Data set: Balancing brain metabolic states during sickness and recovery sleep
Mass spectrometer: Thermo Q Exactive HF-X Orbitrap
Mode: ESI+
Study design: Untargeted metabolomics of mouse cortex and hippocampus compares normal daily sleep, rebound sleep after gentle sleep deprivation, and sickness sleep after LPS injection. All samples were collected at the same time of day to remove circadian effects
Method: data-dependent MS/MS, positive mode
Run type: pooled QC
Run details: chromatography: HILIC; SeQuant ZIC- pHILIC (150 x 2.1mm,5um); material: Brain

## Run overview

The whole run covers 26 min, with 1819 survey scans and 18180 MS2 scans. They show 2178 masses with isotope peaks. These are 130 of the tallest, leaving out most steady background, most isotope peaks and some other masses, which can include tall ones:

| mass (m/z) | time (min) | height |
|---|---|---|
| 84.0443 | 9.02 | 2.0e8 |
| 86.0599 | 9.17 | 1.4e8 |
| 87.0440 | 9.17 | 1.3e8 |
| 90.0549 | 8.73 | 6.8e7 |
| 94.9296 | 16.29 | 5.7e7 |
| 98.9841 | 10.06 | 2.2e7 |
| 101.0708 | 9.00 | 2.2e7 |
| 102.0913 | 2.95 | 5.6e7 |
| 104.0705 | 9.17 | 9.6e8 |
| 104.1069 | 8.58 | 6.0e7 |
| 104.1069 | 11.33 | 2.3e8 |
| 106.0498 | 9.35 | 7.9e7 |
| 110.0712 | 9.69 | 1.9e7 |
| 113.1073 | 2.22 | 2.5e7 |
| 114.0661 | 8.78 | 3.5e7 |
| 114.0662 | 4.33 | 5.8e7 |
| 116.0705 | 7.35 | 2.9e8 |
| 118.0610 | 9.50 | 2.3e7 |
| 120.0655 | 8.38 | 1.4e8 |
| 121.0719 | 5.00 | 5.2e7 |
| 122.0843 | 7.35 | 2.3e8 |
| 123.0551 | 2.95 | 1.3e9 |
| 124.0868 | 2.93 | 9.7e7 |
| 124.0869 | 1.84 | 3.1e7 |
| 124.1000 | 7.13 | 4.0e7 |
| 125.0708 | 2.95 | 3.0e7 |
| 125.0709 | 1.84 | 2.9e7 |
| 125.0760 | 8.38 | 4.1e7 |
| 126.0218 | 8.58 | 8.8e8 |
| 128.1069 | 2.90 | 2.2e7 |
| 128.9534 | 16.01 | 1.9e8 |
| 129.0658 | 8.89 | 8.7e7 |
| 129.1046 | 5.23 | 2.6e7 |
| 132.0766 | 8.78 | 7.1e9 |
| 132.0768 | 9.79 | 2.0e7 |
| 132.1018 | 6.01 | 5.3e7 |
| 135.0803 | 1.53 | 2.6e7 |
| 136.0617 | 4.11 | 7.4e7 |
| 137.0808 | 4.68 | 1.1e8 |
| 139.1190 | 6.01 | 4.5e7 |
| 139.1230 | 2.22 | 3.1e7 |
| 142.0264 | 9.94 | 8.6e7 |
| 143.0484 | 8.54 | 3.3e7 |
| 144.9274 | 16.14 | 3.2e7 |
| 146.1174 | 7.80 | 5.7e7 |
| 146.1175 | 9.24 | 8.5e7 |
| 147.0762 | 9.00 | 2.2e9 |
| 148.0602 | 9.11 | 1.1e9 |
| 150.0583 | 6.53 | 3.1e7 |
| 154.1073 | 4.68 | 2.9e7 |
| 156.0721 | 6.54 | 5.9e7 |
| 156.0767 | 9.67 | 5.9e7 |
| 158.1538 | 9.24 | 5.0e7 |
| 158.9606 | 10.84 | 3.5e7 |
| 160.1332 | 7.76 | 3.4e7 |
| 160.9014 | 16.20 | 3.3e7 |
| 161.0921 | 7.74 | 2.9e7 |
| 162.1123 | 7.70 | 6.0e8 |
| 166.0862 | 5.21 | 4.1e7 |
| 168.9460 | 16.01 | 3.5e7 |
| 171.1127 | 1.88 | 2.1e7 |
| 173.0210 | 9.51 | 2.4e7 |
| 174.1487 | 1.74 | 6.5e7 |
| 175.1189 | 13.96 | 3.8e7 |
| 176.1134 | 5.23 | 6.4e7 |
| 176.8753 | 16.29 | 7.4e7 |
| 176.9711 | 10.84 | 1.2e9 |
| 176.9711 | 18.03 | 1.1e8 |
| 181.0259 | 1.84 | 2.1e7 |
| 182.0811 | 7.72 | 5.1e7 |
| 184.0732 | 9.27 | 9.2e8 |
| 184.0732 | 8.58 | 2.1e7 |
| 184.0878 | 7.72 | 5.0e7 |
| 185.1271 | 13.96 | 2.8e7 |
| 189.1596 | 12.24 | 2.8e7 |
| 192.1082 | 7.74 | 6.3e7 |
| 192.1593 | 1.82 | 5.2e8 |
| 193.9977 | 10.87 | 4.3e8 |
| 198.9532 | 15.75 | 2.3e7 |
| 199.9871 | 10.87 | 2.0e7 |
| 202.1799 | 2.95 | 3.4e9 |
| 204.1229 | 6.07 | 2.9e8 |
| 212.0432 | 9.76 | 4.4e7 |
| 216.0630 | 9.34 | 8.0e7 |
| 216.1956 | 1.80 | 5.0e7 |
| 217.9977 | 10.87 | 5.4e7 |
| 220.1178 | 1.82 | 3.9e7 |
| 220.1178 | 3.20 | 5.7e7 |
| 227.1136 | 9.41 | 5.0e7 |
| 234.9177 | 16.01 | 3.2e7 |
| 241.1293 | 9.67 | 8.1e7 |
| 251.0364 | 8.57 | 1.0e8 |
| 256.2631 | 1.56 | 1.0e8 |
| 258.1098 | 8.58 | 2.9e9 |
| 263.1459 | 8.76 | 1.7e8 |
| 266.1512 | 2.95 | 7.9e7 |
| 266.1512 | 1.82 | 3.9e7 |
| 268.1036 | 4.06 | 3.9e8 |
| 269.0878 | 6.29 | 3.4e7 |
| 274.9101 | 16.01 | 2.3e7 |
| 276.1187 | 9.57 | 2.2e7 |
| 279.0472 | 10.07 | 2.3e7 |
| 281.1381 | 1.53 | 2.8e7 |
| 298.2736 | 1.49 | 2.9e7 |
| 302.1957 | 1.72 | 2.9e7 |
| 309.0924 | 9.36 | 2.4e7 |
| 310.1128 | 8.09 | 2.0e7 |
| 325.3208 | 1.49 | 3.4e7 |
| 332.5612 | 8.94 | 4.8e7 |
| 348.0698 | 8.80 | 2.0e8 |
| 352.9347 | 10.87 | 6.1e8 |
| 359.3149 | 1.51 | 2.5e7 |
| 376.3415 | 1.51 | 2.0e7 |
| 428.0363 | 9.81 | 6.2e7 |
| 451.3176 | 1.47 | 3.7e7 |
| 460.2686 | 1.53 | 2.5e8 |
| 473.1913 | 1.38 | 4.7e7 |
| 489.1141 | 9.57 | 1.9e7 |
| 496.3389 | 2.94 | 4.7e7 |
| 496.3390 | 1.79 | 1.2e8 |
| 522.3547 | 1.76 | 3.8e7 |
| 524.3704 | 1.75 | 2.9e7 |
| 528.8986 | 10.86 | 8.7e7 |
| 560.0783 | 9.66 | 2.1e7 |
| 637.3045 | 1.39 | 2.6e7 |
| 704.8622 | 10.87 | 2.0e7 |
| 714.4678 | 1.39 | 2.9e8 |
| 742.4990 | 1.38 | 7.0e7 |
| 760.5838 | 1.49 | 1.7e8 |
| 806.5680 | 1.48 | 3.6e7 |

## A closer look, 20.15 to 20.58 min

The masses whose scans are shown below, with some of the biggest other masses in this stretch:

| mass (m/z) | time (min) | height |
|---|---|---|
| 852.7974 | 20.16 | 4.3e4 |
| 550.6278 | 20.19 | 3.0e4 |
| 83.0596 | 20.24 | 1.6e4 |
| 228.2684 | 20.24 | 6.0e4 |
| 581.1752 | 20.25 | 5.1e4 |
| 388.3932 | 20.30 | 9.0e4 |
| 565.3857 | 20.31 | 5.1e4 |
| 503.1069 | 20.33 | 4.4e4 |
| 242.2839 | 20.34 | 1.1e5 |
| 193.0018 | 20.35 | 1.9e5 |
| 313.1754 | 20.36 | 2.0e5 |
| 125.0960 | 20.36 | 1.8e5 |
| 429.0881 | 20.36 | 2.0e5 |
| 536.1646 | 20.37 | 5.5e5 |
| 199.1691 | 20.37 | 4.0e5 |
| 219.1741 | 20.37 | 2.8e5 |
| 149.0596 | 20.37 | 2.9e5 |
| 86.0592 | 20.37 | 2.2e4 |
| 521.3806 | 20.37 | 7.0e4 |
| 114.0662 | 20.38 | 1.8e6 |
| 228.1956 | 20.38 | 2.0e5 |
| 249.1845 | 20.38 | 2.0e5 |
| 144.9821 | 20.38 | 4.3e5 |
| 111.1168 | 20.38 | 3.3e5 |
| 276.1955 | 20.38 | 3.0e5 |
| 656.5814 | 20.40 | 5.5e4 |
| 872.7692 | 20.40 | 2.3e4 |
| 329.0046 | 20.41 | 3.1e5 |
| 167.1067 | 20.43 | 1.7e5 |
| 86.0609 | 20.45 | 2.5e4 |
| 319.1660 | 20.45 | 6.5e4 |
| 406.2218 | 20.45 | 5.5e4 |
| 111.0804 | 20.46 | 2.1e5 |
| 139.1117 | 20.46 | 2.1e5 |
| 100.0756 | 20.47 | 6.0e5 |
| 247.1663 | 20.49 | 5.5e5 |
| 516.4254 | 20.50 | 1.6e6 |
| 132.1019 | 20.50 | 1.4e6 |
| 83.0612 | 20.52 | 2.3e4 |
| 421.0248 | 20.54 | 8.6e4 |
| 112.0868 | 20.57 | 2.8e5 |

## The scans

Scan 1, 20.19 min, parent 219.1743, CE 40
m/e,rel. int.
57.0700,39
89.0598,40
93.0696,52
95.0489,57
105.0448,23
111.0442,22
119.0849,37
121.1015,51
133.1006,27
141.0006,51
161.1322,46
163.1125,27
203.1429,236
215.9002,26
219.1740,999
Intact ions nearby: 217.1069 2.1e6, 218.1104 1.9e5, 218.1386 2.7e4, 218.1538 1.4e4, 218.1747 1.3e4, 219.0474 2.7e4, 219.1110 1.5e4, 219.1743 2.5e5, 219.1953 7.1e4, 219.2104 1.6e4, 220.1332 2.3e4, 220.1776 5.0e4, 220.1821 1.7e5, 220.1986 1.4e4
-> Composition C15H23O+; not identified further.
Fragment ions:
- 219.1740: C15H23O+ (precursor)
- 203.1429: C14H19O+ (CH4 lost)
- 163.1125: C11H15O+ (C4H8 lost)
- 161.1322: C12H17+ (C3H6O lost)
- 133.1006: C10H13+ (C5H10O lost)
- 121.1015: C9H13+ (C6H10O lost)
- 119.0849: C9H11+
- 95.0489: C6H7O+
- 93.0696: C7H9+
- 57.0700: C4H9+

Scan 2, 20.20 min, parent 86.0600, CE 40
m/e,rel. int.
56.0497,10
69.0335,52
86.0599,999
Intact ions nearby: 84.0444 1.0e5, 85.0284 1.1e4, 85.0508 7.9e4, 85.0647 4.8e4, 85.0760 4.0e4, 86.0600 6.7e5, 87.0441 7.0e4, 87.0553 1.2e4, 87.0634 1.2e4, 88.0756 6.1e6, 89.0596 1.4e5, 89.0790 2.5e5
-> Composition C4H8NO+; not identified further. May be an in-source fragment.
Fragment ions:
- 86.0599: C4H8NO+ (precursor)
- 69.0335: C4H5O+ (NH3 lost)
- 56.0497: C3H6N+ (CH2O lost)

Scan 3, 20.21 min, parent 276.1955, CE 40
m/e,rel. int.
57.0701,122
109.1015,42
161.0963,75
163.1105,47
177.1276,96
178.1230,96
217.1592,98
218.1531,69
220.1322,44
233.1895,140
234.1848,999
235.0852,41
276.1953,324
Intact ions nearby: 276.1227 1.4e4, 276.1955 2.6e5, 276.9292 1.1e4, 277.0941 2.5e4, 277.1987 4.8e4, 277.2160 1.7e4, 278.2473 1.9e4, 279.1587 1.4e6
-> Composition C17H26NO2+; not identified further.
Fragment ions:
- 276.1953: C17H26NO2+ (precursor)
- 234.1848: C15H24NO+ (C2H2O lost)
- 233.1895: C16H25O+ (HNCO lost)
- 220.1322: C13H18NO2+ (C4H8 lost)
- 218.1531: C14H20NO+ (C3H6O lost)
- 217.1592: C15H21O+ (C2H5NO lost)
- 178.1230: C11H16NO+ (C6H10O lost)
- 177.1276: C12H17O+ (C5H9NO lost)
- 161.0963: C11H13O+
- 109.1015: C8H13+
- 57.0701: C4H9+

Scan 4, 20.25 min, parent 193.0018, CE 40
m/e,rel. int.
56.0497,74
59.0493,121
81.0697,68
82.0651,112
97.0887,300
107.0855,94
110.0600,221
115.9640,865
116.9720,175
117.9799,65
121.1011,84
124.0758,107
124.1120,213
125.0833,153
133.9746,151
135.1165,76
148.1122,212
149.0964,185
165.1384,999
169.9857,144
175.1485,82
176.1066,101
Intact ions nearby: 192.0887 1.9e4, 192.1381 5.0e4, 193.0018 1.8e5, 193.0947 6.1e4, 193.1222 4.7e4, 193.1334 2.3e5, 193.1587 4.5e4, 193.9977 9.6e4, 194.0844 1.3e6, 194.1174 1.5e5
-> Fragments with one fitting formula: 56.0497 C3H6N+. Formula: undetermined. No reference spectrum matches. The spectrum may be mixed.

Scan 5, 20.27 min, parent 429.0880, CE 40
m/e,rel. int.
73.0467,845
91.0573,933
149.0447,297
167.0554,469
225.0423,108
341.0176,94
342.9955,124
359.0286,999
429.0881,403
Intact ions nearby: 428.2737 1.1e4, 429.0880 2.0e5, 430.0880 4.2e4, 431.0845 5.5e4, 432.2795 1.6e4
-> Reads as siloxane background ion.

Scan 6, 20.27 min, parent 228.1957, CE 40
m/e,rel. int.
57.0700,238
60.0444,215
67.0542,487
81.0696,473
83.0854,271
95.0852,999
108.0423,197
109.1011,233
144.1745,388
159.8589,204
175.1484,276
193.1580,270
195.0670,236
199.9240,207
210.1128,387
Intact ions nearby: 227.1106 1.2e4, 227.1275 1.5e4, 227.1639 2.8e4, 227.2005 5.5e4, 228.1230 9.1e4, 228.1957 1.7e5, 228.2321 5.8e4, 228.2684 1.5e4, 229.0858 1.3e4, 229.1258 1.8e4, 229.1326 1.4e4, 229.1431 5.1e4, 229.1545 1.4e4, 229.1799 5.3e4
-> Likely formula C13H25NO2 ([M+H]+, ion C13H26NO2+).
Fragment ions:
- 193.1580: C13H21O+ (H2O + NH3 lost)
- 175.1484: C13H19+ (2 H2O + NH3 lost)
- 144.1745: C9H22N+ (C4H4O2 lost)
- 109.1011: C8H13+
- 95.0852: C7H11+
- 83.0854: C6H11+
- 81.0696: C6H9+
- 67.0542: C5H7+
- 60.0444: C2H6NO+
- 57.0700: C4H9+

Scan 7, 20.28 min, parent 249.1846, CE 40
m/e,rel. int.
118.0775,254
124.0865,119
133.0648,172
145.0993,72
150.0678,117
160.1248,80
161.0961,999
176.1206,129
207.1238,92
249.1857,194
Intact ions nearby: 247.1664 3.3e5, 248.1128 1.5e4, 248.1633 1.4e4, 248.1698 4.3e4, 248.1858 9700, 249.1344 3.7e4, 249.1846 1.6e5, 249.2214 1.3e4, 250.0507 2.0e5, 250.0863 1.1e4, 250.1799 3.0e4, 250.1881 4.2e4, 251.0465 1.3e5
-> Likely formula C16H24O2 ([M+H]+, ion C16H25O2+). Likely class: Organooxygen compounds.
Fragment ions:
- 249.1857: C16H25O2+ (precursor)
- 161.0961: C11H13O+ (C5H12O lost)
- 150.0678: C9H10O2+•
- 133.0648: C9H9O+
- 118.0775: C9H10+•

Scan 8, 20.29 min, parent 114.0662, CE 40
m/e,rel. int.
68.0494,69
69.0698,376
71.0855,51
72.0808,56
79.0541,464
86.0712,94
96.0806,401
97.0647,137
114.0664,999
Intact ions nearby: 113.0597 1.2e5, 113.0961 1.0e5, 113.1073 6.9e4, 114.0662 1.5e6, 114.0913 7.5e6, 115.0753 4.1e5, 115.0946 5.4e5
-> Tentative composition C4H8N3O+. The call may need more than this one scan. The spectrum may be mixed.

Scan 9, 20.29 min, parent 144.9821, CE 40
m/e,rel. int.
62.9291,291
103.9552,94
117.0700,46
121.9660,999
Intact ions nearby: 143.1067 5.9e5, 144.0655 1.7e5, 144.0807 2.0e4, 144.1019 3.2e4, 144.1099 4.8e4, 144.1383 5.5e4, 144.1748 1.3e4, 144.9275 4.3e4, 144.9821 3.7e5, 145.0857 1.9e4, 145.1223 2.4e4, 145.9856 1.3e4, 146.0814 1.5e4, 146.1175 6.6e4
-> Reads as inorganic or metal-containing ion.

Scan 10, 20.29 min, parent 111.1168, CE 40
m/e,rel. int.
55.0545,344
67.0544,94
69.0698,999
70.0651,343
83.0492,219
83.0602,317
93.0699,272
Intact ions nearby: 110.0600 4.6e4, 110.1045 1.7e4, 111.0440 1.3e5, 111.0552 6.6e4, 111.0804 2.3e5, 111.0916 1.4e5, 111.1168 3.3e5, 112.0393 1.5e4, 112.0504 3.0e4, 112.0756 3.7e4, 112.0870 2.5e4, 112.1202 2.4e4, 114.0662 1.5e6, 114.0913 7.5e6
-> Neutral losses: C3H6 to 69.0698, C4H8 to 55.0545. Fragments with one fitting formula: 69.0698 C5H9+, 67.0544 C5H7+, 55.0545 C4H7+. Formula: undetermined. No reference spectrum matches. The spectrum may be mixed.

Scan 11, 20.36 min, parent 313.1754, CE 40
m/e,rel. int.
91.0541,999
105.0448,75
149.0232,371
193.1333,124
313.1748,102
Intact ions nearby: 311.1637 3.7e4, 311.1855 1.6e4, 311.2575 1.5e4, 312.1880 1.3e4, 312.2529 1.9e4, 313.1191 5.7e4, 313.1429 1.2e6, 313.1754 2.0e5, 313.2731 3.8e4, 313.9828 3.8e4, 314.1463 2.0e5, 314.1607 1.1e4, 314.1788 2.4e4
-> Tentative formulas, best first: C15H25N2O5+ 0.95. Top candidate: [M+H]+ of C15H24N2O5. Under C15H25N2O5+: assigned ions: 193.1333 C11H17N2O+, 149.0232 C8H5O3+, 105.0448 C6H5N2+, 91.0541 C7H7+. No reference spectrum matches. The spectrum may be mixed.

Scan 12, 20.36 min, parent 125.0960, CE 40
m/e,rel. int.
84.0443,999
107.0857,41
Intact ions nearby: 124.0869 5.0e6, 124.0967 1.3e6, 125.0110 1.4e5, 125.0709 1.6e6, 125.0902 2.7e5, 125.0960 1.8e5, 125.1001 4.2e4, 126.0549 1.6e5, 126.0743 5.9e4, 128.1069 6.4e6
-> Tentative composition C8H13O+. The spectrum may be mixed.

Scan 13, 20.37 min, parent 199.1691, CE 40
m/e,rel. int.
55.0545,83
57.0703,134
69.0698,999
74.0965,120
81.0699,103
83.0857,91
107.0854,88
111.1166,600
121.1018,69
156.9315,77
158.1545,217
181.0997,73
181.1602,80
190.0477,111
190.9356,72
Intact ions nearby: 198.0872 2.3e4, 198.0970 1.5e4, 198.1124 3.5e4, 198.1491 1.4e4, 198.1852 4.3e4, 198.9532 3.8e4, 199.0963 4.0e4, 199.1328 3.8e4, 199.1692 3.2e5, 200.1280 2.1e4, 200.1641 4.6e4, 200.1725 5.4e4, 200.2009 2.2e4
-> Composition C12H23O2+; not identified further. May be an in-source fragment.
Fragment ions:
- 121.1018: C9H13+
- 111.1166: C8H15+ (C4H8O2 lost)
- 107.0854: C8H11+
- 83.0857: C6H11+
- 81.0699: C6H9+
- 69.0698: C5H9+
- 57.0703: C4H9+
- 55.0545: C4H7+

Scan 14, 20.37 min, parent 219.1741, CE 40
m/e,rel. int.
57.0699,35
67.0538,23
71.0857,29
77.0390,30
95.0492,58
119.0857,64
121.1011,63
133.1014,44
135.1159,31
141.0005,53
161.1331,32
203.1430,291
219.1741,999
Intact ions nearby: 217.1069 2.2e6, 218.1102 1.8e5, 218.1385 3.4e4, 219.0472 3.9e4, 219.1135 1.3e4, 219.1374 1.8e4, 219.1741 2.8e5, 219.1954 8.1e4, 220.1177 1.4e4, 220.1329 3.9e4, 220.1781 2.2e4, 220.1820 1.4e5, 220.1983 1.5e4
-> Composition C15H23O+; not identified further.
Fragment ions:
- 219.1741: C15H23O+ (precursor)
- 203.1430: C14H19O+ (CH4 lost)
- 161.1331: C12H17+ (C3H6O lost)
- 135.1159: C10H15+ (C5H8O lost)
- 133.1014: C10H13+ (C5H10O lost)
- 121.1011: C9H13+ (C6H10O lost)
- 119.0857: C9H11+
- 95.0492: C6H7O+
- 77.0390: C6H5+
- 71.0857: C5H11+
- 67.0538: C5H7+
- 57.0699: C4H9+

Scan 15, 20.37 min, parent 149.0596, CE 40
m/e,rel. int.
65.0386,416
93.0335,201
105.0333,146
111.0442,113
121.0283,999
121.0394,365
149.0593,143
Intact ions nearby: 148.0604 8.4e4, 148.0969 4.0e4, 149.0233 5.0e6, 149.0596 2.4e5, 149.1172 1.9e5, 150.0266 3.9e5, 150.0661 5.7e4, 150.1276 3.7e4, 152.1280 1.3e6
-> Composition C9H9O2+; not identified further.
Fragment ions:
- 149.0593: C9H9O2+ (precursor)
- 121.0283: C7H5O2+ (C2H4 lost)
- 111.0442: C6H7O2+ (C3H2 lost)
- 105.0333: C7H5O+ (C2H4O lost)
- 93.0335: C6H5O+ (C3H4O lost)
- 65.0386: C5H5+ (C4H4O2 lost)
Chance of each structure for C9H10O3 [M+H-H2O]+:
- Ethyl salicylate, CCOC(=O)c1ccccc1O, p=0.20
- 2-Ethoxybenzoic acid, CCOc1ccccc1C(=O)O, p=0.03
- not listed, p=0.77

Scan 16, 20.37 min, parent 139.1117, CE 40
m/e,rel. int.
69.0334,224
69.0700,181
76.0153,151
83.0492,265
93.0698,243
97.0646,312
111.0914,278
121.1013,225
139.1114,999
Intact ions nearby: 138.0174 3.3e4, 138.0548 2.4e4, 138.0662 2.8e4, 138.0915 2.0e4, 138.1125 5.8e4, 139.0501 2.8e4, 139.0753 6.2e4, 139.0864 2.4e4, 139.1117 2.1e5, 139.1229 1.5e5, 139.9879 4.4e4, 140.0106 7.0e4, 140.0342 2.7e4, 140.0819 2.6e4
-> Composition C9H15O+; not identified further.
Fragment ions:
- 139.1114: C9H15O+ (precursor)
- 121.1013: C9H13+ (H2O lost)
- 97.0646: C6H9O+ (C3H6 lost)
- 93.0698: C7H9+ (C2H6O lost)
- 83.0492: C5H7O+ (C4H8 lost)
- 69.0700: C5H9+ (C4H6O lost)
- 69.0334: C4H5O+ (C5H10 lost)
Chance of each structure for C9H14O [M+H]+:
- Isophorone, CC1=CC(=O)CC(C)(C)C1, p=0.19
- not listed, p=0.81

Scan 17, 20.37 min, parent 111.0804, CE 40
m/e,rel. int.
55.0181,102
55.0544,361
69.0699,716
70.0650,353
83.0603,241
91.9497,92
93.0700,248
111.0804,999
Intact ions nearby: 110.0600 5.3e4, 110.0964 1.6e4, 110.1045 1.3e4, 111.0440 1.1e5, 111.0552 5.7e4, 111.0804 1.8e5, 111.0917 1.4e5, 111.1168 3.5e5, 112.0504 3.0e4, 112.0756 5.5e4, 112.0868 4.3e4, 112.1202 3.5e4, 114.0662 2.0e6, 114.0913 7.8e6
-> Neutral losses: H2O to 93.0700, C2H2O to 69.0699. Fragments with one fitting formula: 93.0700 C7H9+, 83.0603 C4H7N2+, 70.0650 C4H8N+, 69.0699 C5H9+, 55.0544 C4H7+, 55.0181 C3H3O+. Formula: undetermined. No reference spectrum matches. The spectrum may be mixed.

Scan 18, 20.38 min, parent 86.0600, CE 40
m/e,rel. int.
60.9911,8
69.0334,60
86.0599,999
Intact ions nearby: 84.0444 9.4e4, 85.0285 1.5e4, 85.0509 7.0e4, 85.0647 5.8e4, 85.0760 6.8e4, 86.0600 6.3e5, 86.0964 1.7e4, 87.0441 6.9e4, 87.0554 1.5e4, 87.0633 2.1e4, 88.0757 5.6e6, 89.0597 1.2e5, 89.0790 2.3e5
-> Composition C4H8NO+; not identified further. This scan alone may not settle the call.
Fragment ions:
- 86.0599: C4H8NO+ (precursor)
- 69.0334: C4H5O+ (NH3 lost)

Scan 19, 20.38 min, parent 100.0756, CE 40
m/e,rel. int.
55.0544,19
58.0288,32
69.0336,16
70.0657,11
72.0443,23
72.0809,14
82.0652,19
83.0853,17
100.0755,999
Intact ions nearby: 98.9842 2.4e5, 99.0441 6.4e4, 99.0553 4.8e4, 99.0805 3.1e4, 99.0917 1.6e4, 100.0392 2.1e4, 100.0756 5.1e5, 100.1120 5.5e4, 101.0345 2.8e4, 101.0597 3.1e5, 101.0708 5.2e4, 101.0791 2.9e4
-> Composition C5H10NO+; not identified further.
Fragment ions:
- 100.0755: C5H10NO+ (precursor)
- 82.0652: C5H8N+ (H2O lost)
- 72.0809: C4H10N+ (CO lost)
- 72.0443: C3H6NO+ (C2H4 lost)
- 70.0657: C4H8N+ (CH2O lost)
- 69.0336: C4H5O+ (CH5N lost)
- 58.0288: C2H4NO+ (C3H6 lost)
- 55.0544: C4H7+ (CH3NO lost)

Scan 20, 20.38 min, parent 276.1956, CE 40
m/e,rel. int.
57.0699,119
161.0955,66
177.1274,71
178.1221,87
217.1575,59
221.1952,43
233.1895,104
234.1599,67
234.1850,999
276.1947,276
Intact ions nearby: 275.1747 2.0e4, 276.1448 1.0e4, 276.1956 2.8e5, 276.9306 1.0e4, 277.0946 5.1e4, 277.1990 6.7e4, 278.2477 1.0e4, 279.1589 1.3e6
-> Composition C17H26NO2+; not identified further.
Fragment ions:
- 276.1947: C17H26NO2+ (precursor)
- 234.1850: C15H24NO+ (C2H2O lost)
- 233.1895: C16H25O+ (HNCO lost)
- 217.1575: C15H21O+ (C2H5NO lost)
- 178.1221: C11H16NO+ (C6H10O lost)
- 177.1274: C12H17O+ (C5H9NO lost)
- 161.0955: C11H13O+
- 57.0699: C4H9+

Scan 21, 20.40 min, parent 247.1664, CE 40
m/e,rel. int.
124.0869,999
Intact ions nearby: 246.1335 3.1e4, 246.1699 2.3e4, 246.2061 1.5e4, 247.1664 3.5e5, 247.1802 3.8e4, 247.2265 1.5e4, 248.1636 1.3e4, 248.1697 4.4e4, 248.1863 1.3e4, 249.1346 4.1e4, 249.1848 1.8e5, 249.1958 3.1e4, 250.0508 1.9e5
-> Tentative composition C12H19N6+.
Fragment ions:
- 124.0869: C6H10N3+

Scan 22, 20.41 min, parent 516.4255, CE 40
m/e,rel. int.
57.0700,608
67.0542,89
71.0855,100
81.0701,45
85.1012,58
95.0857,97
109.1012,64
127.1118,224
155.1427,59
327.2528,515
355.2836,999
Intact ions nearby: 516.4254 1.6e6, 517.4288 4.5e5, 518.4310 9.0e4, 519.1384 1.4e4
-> Likely formula C29H54O6 ([M+NH4]+, ion C29H58NO6+). Likely class: Glycerolipids.
Fragment ions:
- 355.2836: C21H39O4+
- 327.2528: C19H35O4+
- 155.1427: C10H19O+
- 127.1118: C8H15O+
- 109.1012: C8H13+
- 95.0857: C7H11+
- 85.1012: C6H13+
- 81.0701: C6H9+
- 71.0855: C5H11+
- 67.0542: C5H7+
- 57.0700: C4H9+

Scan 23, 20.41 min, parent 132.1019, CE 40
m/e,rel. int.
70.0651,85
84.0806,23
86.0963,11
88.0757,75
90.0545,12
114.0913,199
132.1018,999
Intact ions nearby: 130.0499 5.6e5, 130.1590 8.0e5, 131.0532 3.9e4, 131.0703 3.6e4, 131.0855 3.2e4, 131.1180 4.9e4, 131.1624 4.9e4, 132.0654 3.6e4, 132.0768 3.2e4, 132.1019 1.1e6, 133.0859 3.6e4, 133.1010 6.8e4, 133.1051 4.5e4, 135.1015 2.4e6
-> Level 3: C6H13NO2 | [M+H]+ | 4-(2-Hydroxyethyl)morpholine or isomer | OCCN1CCOCC1.
Fragment ions:
- 132.1018: C6H14NO2+ (precursor)
- 114.0913: C6H12NO+ (H2O lost)
- 88.0757: C4H10NO+ (C2H4O lost)
- 86.0963: C5H12N+ (CH2O2 lost)
- 84.0806: C5H10N+ (CH4O2 lost)
- 70.0651: C4H8N+ (C2H6O2 lost)

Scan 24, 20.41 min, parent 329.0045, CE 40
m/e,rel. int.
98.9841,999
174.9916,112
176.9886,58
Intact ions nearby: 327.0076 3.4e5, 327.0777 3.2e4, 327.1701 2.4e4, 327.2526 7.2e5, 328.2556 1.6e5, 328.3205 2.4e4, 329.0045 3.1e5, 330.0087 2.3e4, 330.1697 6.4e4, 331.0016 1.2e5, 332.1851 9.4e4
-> C6H11N4O8P2+ fits the precursor's mass; [M+H]+ of C6H10N4O8P2. Structure not assigned.
Fragment ions:
- 174.9916: C2H9O5P2+
- 98.9841: H4O4P+

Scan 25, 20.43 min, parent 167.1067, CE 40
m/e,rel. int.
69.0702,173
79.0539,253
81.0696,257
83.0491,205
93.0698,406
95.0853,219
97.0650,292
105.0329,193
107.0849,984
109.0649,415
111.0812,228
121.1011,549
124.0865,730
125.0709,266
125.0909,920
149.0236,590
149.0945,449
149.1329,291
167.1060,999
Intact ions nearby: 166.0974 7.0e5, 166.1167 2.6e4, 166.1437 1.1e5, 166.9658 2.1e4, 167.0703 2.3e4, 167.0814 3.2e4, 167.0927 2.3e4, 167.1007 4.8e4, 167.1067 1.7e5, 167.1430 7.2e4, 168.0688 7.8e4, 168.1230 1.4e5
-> Composition C10H15O2+; not identified further.
Fragment ions:
- 167.1060: C10H15O2+ (precursor)
- 121.1011: C9H13+ (CH2O2 lost)
- 111.0812: C7H11O+ (C3H4O lost)
- 109.0649: C7H9O+ (C3H6O lost)
- 107.0849: C8H11+ (C2H4O2 lost)
- 105.0329: C7H5O+
- 97.0650: C6H9O+ (C4H6O lost)
- 95.0853: C7H11+ (C3H4O2 lost)
- 93.0698: C7H9+ (C3H6O2 lost)
- 83.0491: C5H7O+ (C5H8O lost)
- 81.0696: C6H9+ (C4H6O2 lost)
- 79.0539: C6H7+ (C4H8O2 lost)
- 69.0702: C5H9+ (C5H6O2 lost)
Chance of each structure for C10H14O2 [M+H]+:
- 4-acetyl-3,4-dimethylcyclohex-2-en-1-one, CC(=O)C1(C)CCC(=O)C=C1C, p=0.05
- 1,4-Epidioxy-p-mentha-2,8-diene, C=C(C)C12C=CC(C)(CC1)OO2, p=0.04
- Dolichodial, C=C(C=O)C1CCC(C)C1C=O, p=0.03
- not listed, p=0.88

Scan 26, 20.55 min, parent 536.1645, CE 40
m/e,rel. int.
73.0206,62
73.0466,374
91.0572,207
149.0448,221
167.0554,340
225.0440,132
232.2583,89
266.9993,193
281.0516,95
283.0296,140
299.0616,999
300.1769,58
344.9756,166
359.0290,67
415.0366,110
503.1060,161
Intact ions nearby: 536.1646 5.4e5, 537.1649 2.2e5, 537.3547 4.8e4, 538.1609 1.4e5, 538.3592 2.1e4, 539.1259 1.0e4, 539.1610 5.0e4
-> Reads as siloxane background ion.

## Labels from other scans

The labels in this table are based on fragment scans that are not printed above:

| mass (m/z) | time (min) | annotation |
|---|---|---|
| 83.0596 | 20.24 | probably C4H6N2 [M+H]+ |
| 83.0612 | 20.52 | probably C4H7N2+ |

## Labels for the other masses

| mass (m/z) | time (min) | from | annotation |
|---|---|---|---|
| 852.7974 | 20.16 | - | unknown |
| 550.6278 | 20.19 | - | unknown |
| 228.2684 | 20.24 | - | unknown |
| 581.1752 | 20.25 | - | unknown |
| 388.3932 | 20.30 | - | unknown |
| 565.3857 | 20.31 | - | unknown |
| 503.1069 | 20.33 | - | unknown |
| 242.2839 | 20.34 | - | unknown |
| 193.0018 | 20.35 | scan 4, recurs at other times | unknown (perhaps background, or a peak's tail) |
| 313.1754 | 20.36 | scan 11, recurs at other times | unknown (perhaps background, or a peak's tail) |
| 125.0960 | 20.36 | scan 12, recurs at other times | tentatively C8H13O+ (the spectrum may be mixed) (perhaps background, or a peak's tail) |
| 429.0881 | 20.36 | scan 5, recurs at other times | probably a siloxane background ion (perhaps background, or a peak's tail) |
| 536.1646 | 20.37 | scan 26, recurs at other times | probably a siloxane background ion (perhaps background, or a peak's tail) |
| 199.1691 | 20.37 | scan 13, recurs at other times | C12H23O2+ (perhaps background, or a peak's tail) |
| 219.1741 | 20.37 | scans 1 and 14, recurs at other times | C15H23O+ (perhaps background, or a peak's tail) |
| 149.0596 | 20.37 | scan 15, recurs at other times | C9H9O2+ (perhaps background, or a peak's tail) |
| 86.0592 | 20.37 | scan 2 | C4H8NO+ |
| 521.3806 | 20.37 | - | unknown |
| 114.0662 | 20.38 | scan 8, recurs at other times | tentatively C4H8N3O+ (the spectrum may be mixed) (perhaps background, or a peak's tail) |
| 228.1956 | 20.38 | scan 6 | probably C13H25NO2 [M+H]+ |
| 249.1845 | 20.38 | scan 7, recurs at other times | probably C16H24O2 [M+H]+ (perhaps background, or a peak's tail) |
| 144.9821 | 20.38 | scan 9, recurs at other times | probably an inorganic or metal-containing ion (perhaps background, or a peak's tail) |
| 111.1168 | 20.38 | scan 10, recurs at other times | unknown (perhaps background, or a peak's tail) |
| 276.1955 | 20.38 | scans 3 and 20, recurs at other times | C17H26NO2+ (perhaps background, or a peak's tail) |
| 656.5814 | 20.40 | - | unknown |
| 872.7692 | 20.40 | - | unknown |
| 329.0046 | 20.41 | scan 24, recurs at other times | probably C6H10N4O8P2 [M+H]+ (perhaps background, or a peak's tail) |
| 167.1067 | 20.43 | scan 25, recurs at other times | C10H15O2+ (perhaps background, or a peak's tail) |
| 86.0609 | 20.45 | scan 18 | probably C4H8NO+ |
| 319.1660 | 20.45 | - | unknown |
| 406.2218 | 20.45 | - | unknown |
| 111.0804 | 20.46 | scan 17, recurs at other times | unknown (perhaps background, or a peak's tail) |
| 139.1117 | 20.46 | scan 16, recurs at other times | C9H15O+ (perhaps background, or a peak's tail) |
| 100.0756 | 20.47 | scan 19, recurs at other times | C5H10NO+ (perhaps background, or a peak's tail) |
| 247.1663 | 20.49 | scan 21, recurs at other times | tentatively C12H19N6+ (perhaps background, or a peak's tail) |
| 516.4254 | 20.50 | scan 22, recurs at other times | probably C29H54O6 [M+NH4]+ (perhaps background, or a peak's tail) |
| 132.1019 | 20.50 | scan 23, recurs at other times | tentatively 4-(2-Hydroxyethyl)morpholine or an isomer, C6H13NO2 [M+H]+, usually a lab contaminant (perhaps background, or a peak's tail) |
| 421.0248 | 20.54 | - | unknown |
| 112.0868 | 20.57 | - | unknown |